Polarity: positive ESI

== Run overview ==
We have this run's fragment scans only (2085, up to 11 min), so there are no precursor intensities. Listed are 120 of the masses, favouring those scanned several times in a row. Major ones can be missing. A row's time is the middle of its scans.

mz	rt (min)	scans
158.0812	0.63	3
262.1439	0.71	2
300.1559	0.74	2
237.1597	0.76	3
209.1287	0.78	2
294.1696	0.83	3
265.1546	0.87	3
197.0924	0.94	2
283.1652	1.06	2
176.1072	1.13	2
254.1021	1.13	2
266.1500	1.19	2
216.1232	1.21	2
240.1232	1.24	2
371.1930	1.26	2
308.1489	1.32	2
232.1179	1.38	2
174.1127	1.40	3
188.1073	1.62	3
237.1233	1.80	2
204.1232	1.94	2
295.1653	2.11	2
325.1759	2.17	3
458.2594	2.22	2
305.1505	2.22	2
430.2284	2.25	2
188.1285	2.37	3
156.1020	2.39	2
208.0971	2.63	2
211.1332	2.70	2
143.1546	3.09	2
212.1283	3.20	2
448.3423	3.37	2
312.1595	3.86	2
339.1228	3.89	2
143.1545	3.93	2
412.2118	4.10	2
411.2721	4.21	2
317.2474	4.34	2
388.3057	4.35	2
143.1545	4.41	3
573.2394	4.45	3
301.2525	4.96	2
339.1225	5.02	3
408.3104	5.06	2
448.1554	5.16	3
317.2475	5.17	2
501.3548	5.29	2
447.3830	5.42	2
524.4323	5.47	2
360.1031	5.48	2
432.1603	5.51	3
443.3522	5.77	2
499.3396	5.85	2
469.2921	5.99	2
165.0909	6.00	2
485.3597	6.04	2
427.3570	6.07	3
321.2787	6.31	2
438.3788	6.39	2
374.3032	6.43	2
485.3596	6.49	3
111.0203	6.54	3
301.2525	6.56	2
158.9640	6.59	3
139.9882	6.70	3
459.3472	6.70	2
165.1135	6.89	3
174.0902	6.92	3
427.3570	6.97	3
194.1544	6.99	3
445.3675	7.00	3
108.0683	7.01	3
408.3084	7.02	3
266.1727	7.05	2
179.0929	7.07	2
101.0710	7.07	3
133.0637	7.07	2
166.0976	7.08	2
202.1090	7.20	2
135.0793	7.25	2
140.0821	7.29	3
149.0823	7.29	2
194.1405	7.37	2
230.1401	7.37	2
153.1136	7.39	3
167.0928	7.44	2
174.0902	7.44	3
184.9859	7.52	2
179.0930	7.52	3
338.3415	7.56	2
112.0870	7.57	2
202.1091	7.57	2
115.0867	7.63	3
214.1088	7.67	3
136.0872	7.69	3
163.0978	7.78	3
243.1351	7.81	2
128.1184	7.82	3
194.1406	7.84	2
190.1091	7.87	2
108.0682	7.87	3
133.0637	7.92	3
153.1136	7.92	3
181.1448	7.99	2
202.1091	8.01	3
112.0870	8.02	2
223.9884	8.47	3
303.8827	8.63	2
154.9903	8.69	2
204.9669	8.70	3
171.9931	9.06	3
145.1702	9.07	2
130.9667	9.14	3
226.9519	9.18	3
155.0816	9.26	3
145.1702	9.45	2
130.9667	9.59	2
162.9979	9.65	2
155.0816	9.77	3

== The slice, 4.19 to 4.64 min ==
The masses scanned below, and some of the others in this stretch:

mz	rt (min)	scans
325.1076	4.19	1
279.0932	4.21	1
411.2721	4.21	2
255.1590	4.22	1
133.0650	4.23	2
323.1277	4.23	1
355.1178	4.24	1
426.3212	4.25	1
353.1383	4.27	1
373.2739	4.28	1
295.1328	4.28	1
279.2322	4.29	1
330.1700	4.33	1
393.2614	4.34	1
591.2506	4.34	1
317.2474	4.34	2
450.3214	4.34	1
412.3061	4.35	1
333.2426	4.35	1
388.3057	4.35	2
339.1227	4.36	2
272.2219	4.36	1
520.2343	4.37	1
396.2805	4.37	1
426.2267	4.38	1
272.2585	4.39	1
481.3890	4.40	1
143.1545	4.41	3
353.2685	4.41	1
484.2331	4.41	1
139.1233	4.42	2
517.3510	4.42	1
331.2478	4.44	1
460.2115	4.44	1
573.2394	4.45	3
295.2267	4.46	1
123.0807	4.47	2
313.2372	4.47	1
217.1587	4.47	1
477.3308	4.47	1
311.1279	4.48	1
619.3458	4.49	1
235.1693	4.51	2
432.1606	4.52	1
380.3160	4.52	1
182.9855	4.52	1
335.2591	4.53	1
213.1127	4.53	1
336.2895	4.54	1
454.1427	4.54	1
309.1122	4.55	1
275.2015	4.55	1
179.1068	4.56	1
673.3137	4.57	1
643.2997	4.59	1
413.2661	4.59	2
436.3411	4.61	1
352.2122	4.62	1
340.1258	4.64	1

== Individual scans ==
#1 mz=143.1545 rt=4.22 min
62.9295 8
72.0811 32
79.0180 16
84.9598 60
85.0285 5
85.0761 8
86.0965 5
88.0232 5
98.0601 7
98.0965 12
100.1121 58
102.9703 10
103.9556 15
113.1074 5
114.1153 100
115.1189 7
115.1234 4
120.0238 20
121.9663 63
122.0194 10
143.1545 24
C8H19N2+; most likely C8H18N2 as [M+H]+. No structure assigned. Confidence 0.73.
Annotated peaks:
- 72.0811 = C4H10N+ loss of C4H9N
- 85.0761 = C4H9N2+ loss of C4H10
- 86.0965 = C5H12N+ loss of C3H7N
- 98.0965 = C6H12N+ loss of C2H7N
- 100.1121 = C6H14N+ loss of C2H5N
- 113.1074 = C6H13N2+ loss of C2H6
- 115.1234 = C6H15N2+ loss of C2H4
- 143.1545 = C8H19N2+ (precursor)

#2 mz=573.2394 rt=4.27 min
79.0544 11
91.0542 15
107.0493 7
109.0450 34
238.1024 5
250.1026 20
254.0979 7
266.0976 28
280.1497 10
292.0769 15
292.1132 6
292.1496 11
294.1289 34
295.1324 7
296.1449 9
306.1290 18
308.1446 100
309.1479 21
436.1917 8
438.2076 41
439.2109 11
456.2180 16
C33H34FN2O6+; most likely C33H33FN2O6 as [M+H]+. No structure assigned. Confidence 0.76.
Annotated peaks:
- 79.0544 = C6H7+
- 91.0542 = C7H7+
- 107.0493 = C7H7O+
- 109.0450 = C7H6F+
- 238.1024 = C16H13FN+
- 250.1026 = C17H13FN+
- 254.0979 = C16H13FNO+
- 280.1497 = C19H19FN+
- 292.1496 = C20H19FN+
- 296.1449 = C19H19FNO+

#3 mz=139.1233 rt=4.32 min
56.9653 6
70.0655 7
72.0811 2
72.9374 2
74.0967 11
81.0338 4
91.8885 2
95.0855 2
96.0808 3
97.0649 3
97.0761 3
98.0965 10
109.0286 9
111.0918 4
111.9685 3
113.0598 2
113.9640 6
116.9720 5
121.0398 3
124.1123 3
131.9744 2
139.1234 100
Tentative composition C8H15N2+. This spectrum alone may not be enough to confirm it.

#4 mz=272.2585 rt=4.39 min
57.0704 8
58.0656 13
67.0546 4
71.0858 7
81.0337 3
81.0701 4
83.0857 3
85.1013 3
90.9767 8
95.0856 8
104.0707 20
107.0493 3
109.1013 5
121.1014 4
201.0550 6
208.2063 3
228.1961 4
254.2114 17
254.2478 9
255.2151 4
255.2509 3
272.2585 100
Composition C16H34NO2+; not identified further. Confidence 1.00.
Annotated peaks:
- 57.0704 = C4H9+
- 58.0656 = C3H8N+
- 67.0546 = C5H7+
- 71.0858 = C5H11+
- 81.0337 = C5H5O+
- 81.0701 = C6H9+
- 83.0857 = C6H11+
- 85.1013 = C6H13+
- 95.0856 = C7H11+
- 104.0707 = C4H10NO2+
- 109.1013 = C8H13+
- 121.1014 = C9H13+
- 208.2063 = C14H26N+
- 228.1961 = C13H26NO2+ loss of C3H8
- 254.2478 = C16H32NO+ loss of H2O
- 272.2585 = C16H34NO2+ (precursor)

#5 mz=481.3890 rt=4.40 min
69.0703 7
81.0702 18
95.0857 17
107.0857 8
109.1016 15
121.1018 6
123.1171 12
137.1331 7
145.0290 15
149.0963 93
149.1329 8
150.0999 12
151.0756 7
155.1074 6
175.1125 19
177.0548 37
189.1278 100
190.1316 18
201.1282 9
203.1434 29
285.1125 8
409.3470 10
Fragments with one fitting formula: 155.1074 C9H15O2+, 151.0756 C9H11O2+, 149.1329 C11H17+, 149.0963 C10H13O+, 137.1331 C10H17+, 123.1171 C9H15+, 121.1018 C9H13+, 109.1016 C8H13+, 107.0857 C8H11+, 95.0857 C7H11+, 81.0702 C6H9+, 69.0703 C5H9+. No formula scored well. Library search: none.

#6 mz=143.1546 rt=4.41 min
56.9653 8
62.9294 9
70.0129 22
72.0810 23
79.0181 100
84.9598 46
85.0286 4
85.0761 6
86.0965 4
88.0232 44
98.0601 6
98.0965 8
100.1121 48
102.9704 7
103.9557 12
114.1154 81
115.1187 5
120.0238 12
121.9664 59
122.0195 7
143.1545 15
C8H19N2+; most likely C8H18N2 as [M+H]+. No structure assigned. Much of the strong signal is not assigned to this ion.

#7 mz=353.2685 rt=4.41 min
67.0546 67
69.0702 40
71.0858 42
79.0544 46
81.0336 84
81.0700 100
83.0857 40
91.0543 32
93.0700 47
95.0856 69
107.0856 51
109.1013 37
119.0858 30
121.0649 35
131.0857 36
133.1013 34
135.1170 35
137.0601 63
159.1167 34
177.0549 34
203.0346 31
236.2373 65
Tentative composition C21H37O4+. This scan alone may not settle the call. Confidence 0.85.
Annotated peaks:
- 67.0546 = C5H7+
- 69.0702 = C5H9+
- 71.0858 = C5H11+
- 79.0544 = C6H7+
- 81.0336 = C5H5O+
- 81.0700 = C6H9+
- 83.0857 = C6H11+
- 91.0543 = C7H7+
- 93.0700 = C7H9+
- 95.0856 = C7H11+
- 107.0856 = C8H11+
- 109.1013 = C8H13+
- 119.0858 = C9H11+
- 121.0649 = C8H9O+
- 131.0857 = C10H11+
- 133.1013 = C10H13+
- 135.1170 = C10H15+
- 137.0601 = C8H9O2+
- 159.1167 = C12H15+

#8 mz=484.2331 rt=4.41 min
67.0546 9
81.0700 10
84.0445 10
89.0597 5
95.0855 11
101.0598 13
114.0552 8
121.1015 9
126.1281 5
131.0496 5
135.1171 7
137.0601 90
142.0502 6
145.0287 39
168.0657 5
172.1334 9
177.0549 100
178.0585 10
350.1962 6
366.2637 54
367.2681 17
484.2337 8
C27H34NO7+; most likely C27H33NO7 as [M+H]+. No structure assigned. Confidence 0.73.
Annotated peaks:
- 67.0546 = C5H7+
- 81.0700 = C6H9+
- 84.0445 = C4H6NO+
- 95.0855 = C7H11+
- 101.0598 = C5H9O2+
- 114.0552 = C5H8NO2+
- 121.1015 = C9H13+
- 126.1281 = C8H16N+
- 131.0496 = C9H7O+
- 135.1171 = C10H15+
- 137.0601 = C8H9O2+
- 142.0502 = C6H8NO3+
- 145.0287 = C9H5O2+
- 168.0657 = C8H10NO3+
- 172.1334 = C9H18NO2+
- 177.0549 = C10H9O3+
- 350.1962 = C19H28NO5+
- 484.2337 = C27H34NO7+ (precursor)

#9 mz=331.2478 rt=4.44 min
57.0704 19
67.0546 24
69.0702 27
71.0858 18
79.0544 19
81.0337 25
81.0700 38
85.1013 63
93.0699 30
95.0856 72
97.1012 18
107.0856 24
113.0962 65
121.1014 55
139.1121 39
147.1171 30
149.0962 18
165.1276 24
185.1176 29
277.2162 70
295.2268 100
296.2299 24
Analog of FA 18:1;O2; mass difference +15.9949, +O. Likely C18H34O5, observed as [M+H]+. The link is tentative.
Annotated peaks:
- 57.0704 = C4H9+
- 67.0546 = C5H7+
- 69.0702 = C5H9+
- 71.0858 = C5H11+
- 79.0544 = C6H7+
- 81.0700 = C6H9+
- 85.1013 = C6H13+
- 93.0699 = C7H9+
- 95.0856 = C7H11+
- 97.1012 = C7H13+
- 107.0856 = C8H11+
- 113.0962 = C7H13O+
- 121.1014 = C9H13+
- 139.1121 = C9H15O+
- 147.1171 = C11H15+
- 149.0962 = C10H13O+
- 165.1276 = C11H17O+
- 277.2162 = C18H29O2+ loss of 3 H2O
- 295.2268 = C18H31O3+ loss of 2 H2O

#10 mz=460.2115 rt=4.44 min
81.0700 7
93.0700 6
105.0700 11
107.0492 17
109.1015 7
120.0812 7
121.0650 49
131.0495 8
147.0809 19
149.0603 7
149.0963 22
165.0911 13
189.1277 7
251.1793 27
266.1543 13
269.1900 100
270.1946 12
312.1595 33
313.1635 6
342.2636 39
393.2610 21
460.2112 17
Fragments with one fitting formula: 149.0963 C10H13O+, 121.0650 C8H9O+, 120.0812 C8H10N+, 109.1015 C8H13+, 107.0492 C7H7O+, 105.0700 C8H9+, 93.0700 C7H9+, 81.0700 C6H9+. No formula scored well. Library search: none.

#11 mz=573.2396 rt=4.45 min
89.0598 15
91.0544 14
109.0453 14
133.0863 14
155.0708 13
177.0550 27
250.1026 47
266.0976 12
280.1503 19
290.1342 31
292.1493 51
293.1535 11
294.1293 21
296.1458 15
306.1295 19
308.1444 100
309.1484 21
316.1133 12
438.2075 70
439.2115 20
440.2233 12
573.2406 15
Tentative composition C33H34FN2O6+. Confidence 0.58.
Annotated peaks:
- 91.0544 = C7H7+
- 109.0453 = C7H6F+
- 177.0550 = C10H9O3+
- 250.1026 = C17H13FN+
- 280.1503 = C19H19FN+
- 290.1342 = C20H17FN+
- 292.1493 = C20H19FN+
- 294.1293 = C19H17FNO+
- 296.1458 = C19H19FNO+
- 306.1295 = C20H17FNO+
- 573.2406 = C33H34FN2O6+ (precursor)

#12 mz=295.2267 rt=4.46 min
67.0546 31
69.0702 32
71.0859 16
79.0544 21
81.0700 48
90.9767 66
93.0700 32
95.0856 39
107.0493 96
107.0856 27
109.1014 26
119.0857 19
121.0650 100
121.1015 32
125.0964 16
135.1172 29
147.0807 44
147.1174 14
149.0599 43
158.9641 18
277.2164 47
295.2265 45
Elutes with scan 9, and the two masses fit one molecule, C18H34O5, as [M+H]+ there and [M+H-2H2O]+ here. So this ion is probably C18H31O3+.
Annotated peaks:
- 67.0546 = C5H7+
- 69.0702 = C5H9+
- 71.0859 = C5H11+
- 79.0544 = C6H7+
- 81.0700 = C6H9+
- 93.0700 = C7H9+
- 95.0856 = C7H11+
- 107.0493 = C7H7O+
- 107.0856 = C8H11+
- 109.1014 = C8H13+
- 119.0857 = C9H11+
- 121.0650 = C8H9O+
- 121.1015 = C9H13+
- 125.0964 = C8H13O+
- 135.1172 = C10H15+
- 147.0807 = C10H11O+
- 147.1174 = C11H15+
- 149.0599 = C9H9O2+
- 277.2164 = C18H29O2+ loss of H2O
- 295.2265 = C18H31O3+ (precursor)

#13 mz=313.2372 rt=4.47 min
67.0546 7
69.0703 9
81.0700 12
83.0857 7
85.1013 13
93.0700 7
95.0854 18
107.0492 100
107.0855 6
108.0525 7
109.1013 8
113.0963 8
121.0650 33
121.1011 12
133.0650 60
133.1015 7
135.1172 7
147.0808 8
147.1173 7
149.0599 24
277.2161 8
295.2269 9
Composition C18H33O4+; not identified further. Confidence 1.00.
Annotated peaks:
- 67.0546 = C5H7+
- 69.0703 = C5H9+
- 81.0700 = C6H9+
- 83.0857 = C6H11+
- 85.1013 = C6H13+
- 93.0700 = C7H9+
- 95.0854 = C7H11+
- 107.0492 = C7H7O+
- 107.0855 = C8H11+
- 109.1013 = C8H13+
- 113.0963 = C7H13O+
- 121.0650 = C8H9O+
- 121.1011 = C9H13+
- 133.0650 = C9H9O+
- 133.1015 = C10H13+
- 135.1172 = C10H15+
- 147.0808 = C10H11O+
- 147.1173 = C11H15+
- 149.0599 = C9H9O2+
- 277.2161 = C18H29O2+ loss of 2 H2O
- 295.2269 = C18H31O3+ loss of H2O

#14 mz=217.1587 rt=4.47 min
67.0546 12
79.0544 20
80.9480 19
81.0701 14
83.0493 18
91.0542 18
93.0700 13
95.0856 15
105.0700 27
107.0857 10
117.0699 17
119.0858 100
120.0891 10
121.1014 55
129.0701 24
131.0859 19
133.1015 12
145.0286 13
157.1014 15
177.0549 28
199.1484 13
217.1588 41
Composition C15H21O+; not identified further. Confidence 1.00.
Annotated peaks:
- 67.0546 = C5H7+
- 79.0544 = C6H7+
- 81.0701 = C6H9+
- 83.0493 = C5H7O+
- 91.0542 = C7H7+
- 93.0700 = C7H9+
- 95.0856 = C7H11+
- 105.0700 = C8H9+
- 107.0857 = C8H11+
- 117.0699 = C9H9+
- 119.0858 = C9H11+ loss of C6H10O
- 121.1014 = C9H13+ loss of C6H8O
- 129.0701 = C10H9+ loss of C5H12O
- 131.0859 = C10H11+ loss of C5H10O
- 133.1015 = C10H13+ loss of C5H8O
- 157.1014 = C12H13+ loss of C3H8O
- 199.1484 = C15H19+ loss of H2O
- 217.1588 = C15H21O+ (precursor)

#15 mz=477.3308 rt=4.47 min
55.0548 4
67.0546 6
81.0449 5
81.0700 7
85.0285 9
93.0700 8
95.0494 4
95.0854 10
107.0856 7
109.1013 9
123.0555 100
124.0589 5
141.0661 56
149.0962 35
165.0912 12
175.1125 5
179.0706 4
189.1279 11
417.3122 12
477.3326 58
Tentative composition C27H45N2O5+. Confidence 0.81.
Annotated peaks:
- 55.0548 = C4H7+
- 67.0546 = C5H7+
- 81.0449 = C4H5N2+
- 81.0700 = C6H9+
- 85.0285 = C4H5O2+
- 93.0700 = C7H9+
- 95.0494 = C6H7O+
- 95.0854 = C7H11+
- 107.0856 = C8H11+
- 109.1013 = C8H13+
- 123.0555 = C6H7N2O+
- 141.0661 = C6H9N2O2+
- 149.0962 = C10H13O+
- 165.0912 = C10H13O2+
- 175.1125 = C12H15O+
- 179.0706 = C10H11O3+
- 189.1279 = C13H17O+
- 417.3122 = C25H41N2O3+ loss of C2H4O2
- 477.3326 = C27H45N2O5+ (precursor)

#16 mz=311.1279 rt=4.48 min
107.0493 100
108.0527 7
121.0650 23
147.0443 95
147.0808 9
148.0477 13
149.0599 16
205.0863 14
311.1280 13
[M+H]+ of C19H18O4; best candidate, uncertain: 5-hydroxy-1,7-bis(4-hydroxyphenyl)hepta-4,6-dien-3-one, O=C(C=C(O)C=Cc1ccc(O)cc1)CCc1ccc(O)cc1. Confidence 0.67. Likely class: Diarylheptanoids.
Candidates for C19H18O4 [M+H]+, with the chance of each:
- 5-hydroxy-1,7-bis(4-hydroxyphenyl)hepta-4,6-dien-3-one, O=C(C=C(O)C=Cc1ccc(O)cc1)CCc1ccc(O)cc1 (67%)
- O=C1C=C(c2ccc(O)cc2)OC(CCc2ccc(O)cc2)C1 (5%)
- none of these (28%)
Annotated peaks:
- 107.0493 = C7H7O+
- 121.0650 = C8H9O+
- 147.0443 = C9H7O2+
- 147.0808 = C10H11O+
- 149.0599 = C9H9O2+
- 205.0863 = C12H13O3+
- 311.1280 = C19H19O4+ (precursor)

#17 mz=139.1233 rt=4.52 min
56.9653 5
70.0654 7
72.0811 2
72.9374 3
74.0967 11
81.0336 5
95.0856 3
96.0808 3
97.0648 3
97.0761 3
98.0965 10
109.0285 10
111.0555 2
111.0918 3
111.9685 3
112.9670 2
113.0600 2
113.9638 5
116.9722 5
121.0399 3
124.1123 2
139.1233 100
Tentative composition C8H15N2+. This spectrum alone may not be enough to confirm it.

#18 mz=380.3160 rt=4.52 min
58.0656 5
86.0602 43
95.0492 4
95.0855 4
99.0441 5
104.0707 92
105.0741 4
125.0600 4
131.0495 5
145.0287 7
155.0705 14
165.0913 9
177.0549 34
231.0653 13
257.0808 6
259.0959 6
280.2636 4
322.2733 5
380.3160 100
Composition C23H42NO3+; not identified further. This scan alone may not settle the call. Confidence 0.97.
Annotated peaks:
- 58.0656 = C3H8N+
- 86.0602 = C4H8NO+
- 95.0492 = C6H7O+
- 95.0855 = C7H11+
- 99.0441 = C5H7O2+
- 104.0707 = C4H10NO2+
- 125.0600 = C7H9O2+
- 131.0495 = C9H7O+
- 155.0705 = C8H11O3+
- 165.0913 = C10H13O2+
- 280.2636 = C18H34NO+
- 380.3160 = C23H42NO3+ (precursor)

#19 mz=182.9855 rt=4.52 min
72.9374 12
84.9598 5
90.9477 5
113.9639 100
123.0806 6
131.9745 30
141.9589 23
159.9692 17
Reads as inorganic or metal-containing ion. Confidence 0.80.

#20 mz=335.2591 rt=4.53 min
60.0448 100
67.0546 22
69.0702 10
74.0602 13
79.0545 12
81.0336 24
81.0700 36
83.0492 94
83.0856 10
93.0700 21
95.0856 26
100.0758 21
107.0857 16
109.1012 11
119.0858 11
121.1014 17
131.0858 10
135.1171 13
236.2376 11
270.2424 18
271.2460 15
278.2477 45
Tentative composition C21H35O3+. This ion alone may not settle the call. Confidence 0.88.
Annotated peaks:
- 67.0546 = C5H7+
- 69.0702 = C5H9+
- 79.0545 = C6H7+
- 81.0336 = C5H5O+
- 81.0700 = C6H9+
- 83.0492 = C5H7O+
- 83.0856 = C6H11+
- 93.0700 = C7H9+
- 95.0856 = C7H11+
- 107.0857 = C8H11+
- 109.1012 = C8H13+
- 119.0858 = C9H11+
- 121.1014 = C9H13+
- 131.0858 = C10H11+
- 135.1171 = C10H15+

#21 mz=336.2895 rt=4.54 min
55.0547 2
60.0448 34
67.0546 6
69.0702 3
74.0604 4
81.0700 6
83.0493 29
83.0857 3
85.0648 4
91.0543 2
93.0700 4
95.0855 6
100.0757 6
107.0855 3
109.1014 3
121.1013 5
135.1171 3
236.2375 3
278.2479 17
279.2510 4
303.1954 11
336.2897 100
Composition C21H38NO2+; not identified further. Confidence 0.99.
Annotated peaks:
- 55.0547 = C4H7+
- 60.0448 = C2H6NO+
- 67.0546 = C5H7+
- 69.0702 = C5H9+
- 74.0604 = C3H8NO+
- 81.0700 = C6H9+
- 83.0493 = C5H7O+
- 83.0857 = C6H11+
- 85.0648 = C5H9O+
- 91.0543 = C7H7+
- 93.0700 = C7H9+
- 95.0855 = C7H11+
- 100.0757 = C5H10NO+
- 107.0855 = C8H11+
- 109.1014 = C8H13+
- 121.1013 = C9H13+
- 135.1171 = C10H15+
- 236.2375 = C16H30N+
- 278.2479 = C18H32NO+ loss of C3H6O
- 336.2897 = C21H38NO2+ (precursor)

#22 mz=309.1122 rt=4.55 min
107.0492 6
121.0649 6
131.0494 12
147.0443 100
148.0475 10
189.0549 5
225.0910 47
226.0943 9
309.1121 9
[M+H]+ of Bisdemethoxycurcumin (C19H16O4); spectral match. O=C(C=Cc1ccc(O)cc1)CC(=O)C=Cc1ccc(O)cc1 Could also be 5-hydroxy-1,7-bis(4-hydroxyphenyl)hepta-1,4,6-trien-3-one (O=C(C=Cc1ccc(O)cc1)C=C(O)C=Cc1ccc(O)cc1). Belongs to Phenylpropanoids and polyketides > Diarylheptanoids.
Annotated peaks:
- 107.0492 = C7H7O+
- 121.0649 = C8H9O+
- 131.0494 = C9H7O+
- 147.0443 = C9H7O2+
- 189.0549 = C11H9O3+
- 225.0910 = C15H13O2+ loss of C4H4O2
- 309.1121 = C19H17O4+ (precursor)

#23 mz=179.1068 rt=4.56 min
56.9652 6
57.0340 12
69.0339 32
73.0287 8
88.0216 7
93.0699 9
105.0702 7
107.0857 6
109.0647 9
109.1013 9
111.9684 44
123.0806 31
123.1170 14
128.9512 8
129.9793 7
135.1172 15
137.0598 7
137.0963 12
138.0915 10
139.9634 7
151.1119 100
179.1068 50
Composition C11H15O2+; not identified further. Confidence 0.99.
Annotated peaks:
- 57.0340 = C3H5O+
- 69.0339 = C4H5O+
- 73.0287 = C3H5O2+
- 93.0699 = C7H9+ loss of C4H6O2
- 105.0702 = C8H9+ loss of C3H6O2
- 107.0857 = C8H11+ loss of C3H4O2
- 109.0647 = C7H9O+ loss of C4H6O
- 109.1013 = C8H13+ loss of C3H2O2
- 123.0806 = C8H11O+ loss of C3H4O
- 123.1170 = C9H15+ loss of C2O2
- 135.1172 = C10H15+ loss of CO2
- 137.0598 = C8H9O2+ loss of C3H6
- 137.0963 = C9H13O+ loss of C2H2O
- 151.1119 = C10H15O+ loss of CO
- 179.1068 = C11H15O2+ (precursor)

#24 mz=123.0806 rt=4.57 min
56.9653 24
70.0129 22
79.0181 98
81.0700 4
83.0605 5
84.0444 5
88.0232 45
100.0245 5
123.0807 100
C8H11O+; most likely C8H10O as [M+H]+. No structure assigned. Confidence 0.99.
Annotated peaks:
- 79.0181 = C5H3O+ loss of C3H8
- 81.0700 = C6H9+ loss of C2H2O
- 123.0807 = C8H11O+ (precursor)

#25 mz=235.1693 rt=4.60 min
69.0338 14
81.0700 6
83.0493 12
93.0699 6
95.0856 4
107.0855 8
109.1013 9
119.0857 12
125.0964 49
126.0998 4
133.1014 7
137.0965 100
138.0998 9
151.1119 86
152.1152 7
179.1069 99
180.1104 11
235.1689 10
Composition C15H23O2+; not identified further. Confidence 1.00.
Annotated peaks:
- 69.0338 = C4H5O+
- 81.0700 = C6H9+
- 83.0493 = C5H7O+
- 93.0699 = C7H9+
- 95.0856 = C7H11+
- 107.0855 = C8H11+
- 109.1013 = C8H13+
- 119.0857 = C9H11+
- 125.0964 = C8H13O+
- 133.1014 = C10H13+
- 137.0965 = C9H13O+ loss of C6H10O
- 151.1119 = C10H15O+ loss of C5H8O
- 179.1069 = C11H15O2+ loss of C4H8
- 235.1689 = C15H23O2+ (precursor)

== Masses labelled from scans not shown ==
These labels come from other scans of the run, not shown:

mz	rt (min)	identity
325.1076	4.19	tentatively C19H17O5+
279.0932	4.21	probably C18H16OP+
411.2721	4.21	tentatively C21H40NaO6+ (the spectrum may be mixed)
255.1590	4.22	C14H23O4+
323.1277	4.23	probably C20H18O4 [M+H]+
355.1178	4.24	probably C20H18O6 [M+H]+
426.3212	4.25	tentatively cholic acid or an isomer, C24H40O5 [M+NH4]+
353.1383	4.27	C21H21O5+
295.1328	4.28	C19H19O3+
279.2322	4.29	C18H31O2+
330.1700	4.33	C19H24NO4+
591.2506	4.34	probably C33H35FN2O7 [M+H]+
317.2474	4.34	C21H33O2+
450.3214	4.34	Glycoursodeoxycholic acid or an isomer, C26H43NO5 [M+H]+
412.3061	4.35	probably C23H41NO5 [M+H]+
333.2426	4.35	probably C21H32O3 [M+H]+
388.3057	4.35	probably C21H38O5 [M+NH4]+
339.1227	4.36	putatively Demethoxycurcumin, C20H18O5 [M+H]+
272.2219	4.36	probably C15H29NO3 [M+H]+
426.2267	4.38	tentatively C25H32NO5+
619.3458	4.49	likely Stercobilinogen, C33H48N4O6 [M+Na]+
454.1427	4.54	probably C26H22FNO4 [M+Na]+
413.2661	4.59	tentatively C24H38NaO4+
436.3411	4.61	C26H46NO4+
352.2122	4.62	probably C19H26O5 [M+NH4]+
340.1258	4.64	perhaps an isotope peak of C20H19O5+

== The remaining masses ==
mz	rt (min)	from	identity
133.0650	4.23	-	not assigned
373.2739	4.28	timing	probably [M+H-2H2O]+ of the molecule that gives 426.3212 (tentatively cholic acid or an isomer)
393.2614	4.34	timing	probably [M+Na]+ of the molecule that gives 388.3057 (C21H38O5)
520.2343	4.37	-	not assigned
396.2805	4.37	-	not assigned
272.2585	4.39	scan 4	C16H34NO2+
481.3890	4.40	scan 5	not assigned
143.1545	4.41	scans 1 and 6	probably C8H18N2 [M+H]+
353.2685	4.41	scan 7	tentatively C21H37O4+
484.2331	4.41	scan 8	probably C27H33NO7 [M+H]+
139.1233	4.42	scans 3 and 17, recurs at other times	tentatively C8H15N2+ (perhaps background, or a peak's tail)
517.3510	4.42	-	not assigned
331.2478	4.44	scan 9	probably C18H34O5 [M+H]+
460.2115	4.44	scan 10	not assigned
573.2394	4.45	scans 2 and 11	probably C33H33FN2O6 [M+H]+
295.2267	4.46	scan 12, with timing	probably [M+H-2H2O]+ of the molecule that gives 331.2478 (C18H34O5)
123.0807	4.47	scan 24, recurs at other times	probably C8H10O [M+H]+ (perhaps background, or a peak's tail)
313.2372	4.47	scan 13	C18H33O4+
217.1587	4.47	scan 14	C15H21O+
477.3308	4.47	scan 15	tentatively C27H45N2O5+
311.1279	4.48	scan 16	tentatively 5-hydroxy-1,7-bis(4-hydroxyphenyl)hepta-4,6-dien-3-one, C19H18O4 [M+H]+
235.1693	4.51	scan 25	C15H23O2+
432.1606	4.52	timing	probably [M+H]+ of the molecule that gives 454.1427 (C26H22FNO4)
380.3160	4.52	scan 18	probably C23H42NO3+
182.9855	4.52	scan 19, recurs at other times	probably an inorganic or metal-containing ion (perhaps background, or a peak's tail)
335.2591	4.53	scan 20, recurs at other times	tentatively C21H35O3+ (perhaps background, or a peak's tail)
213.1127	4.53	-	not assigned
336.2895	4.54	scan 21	C21H38NO2+
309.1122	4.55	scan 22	putatively Bisdemethoxycurcumin or an isomer, C19H16O4 [M+H]+
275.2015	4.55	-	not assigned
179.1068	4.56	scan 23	C11H15O2+
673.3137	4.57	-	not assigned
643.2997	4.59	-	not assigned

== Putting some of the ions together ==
- At 4.25 min, 2 masses probably come from one molecule, tentatively cholic acid or an isomer (C24H40O5): 426.3212 [M+NH4]+ and 373.2739 [M+H-2H2O]+.
- At 4.35 min, 2 masses probably come from one molecule, C21H38O5: 388.3057 [M+NH4]+ and 393.2614 [M+Na]+.
- At 4.44 min, 2 masses probably come from one molecule, C18H34O5: 331.2478 [M+H]+ and 295.2267 [M+H-2H2O]+.
- At 4.54 min, 2 masses probably come from one molecule, C26H22FNO4: 454.1427 [M+Na]+ and 432.1606 [M+H]+.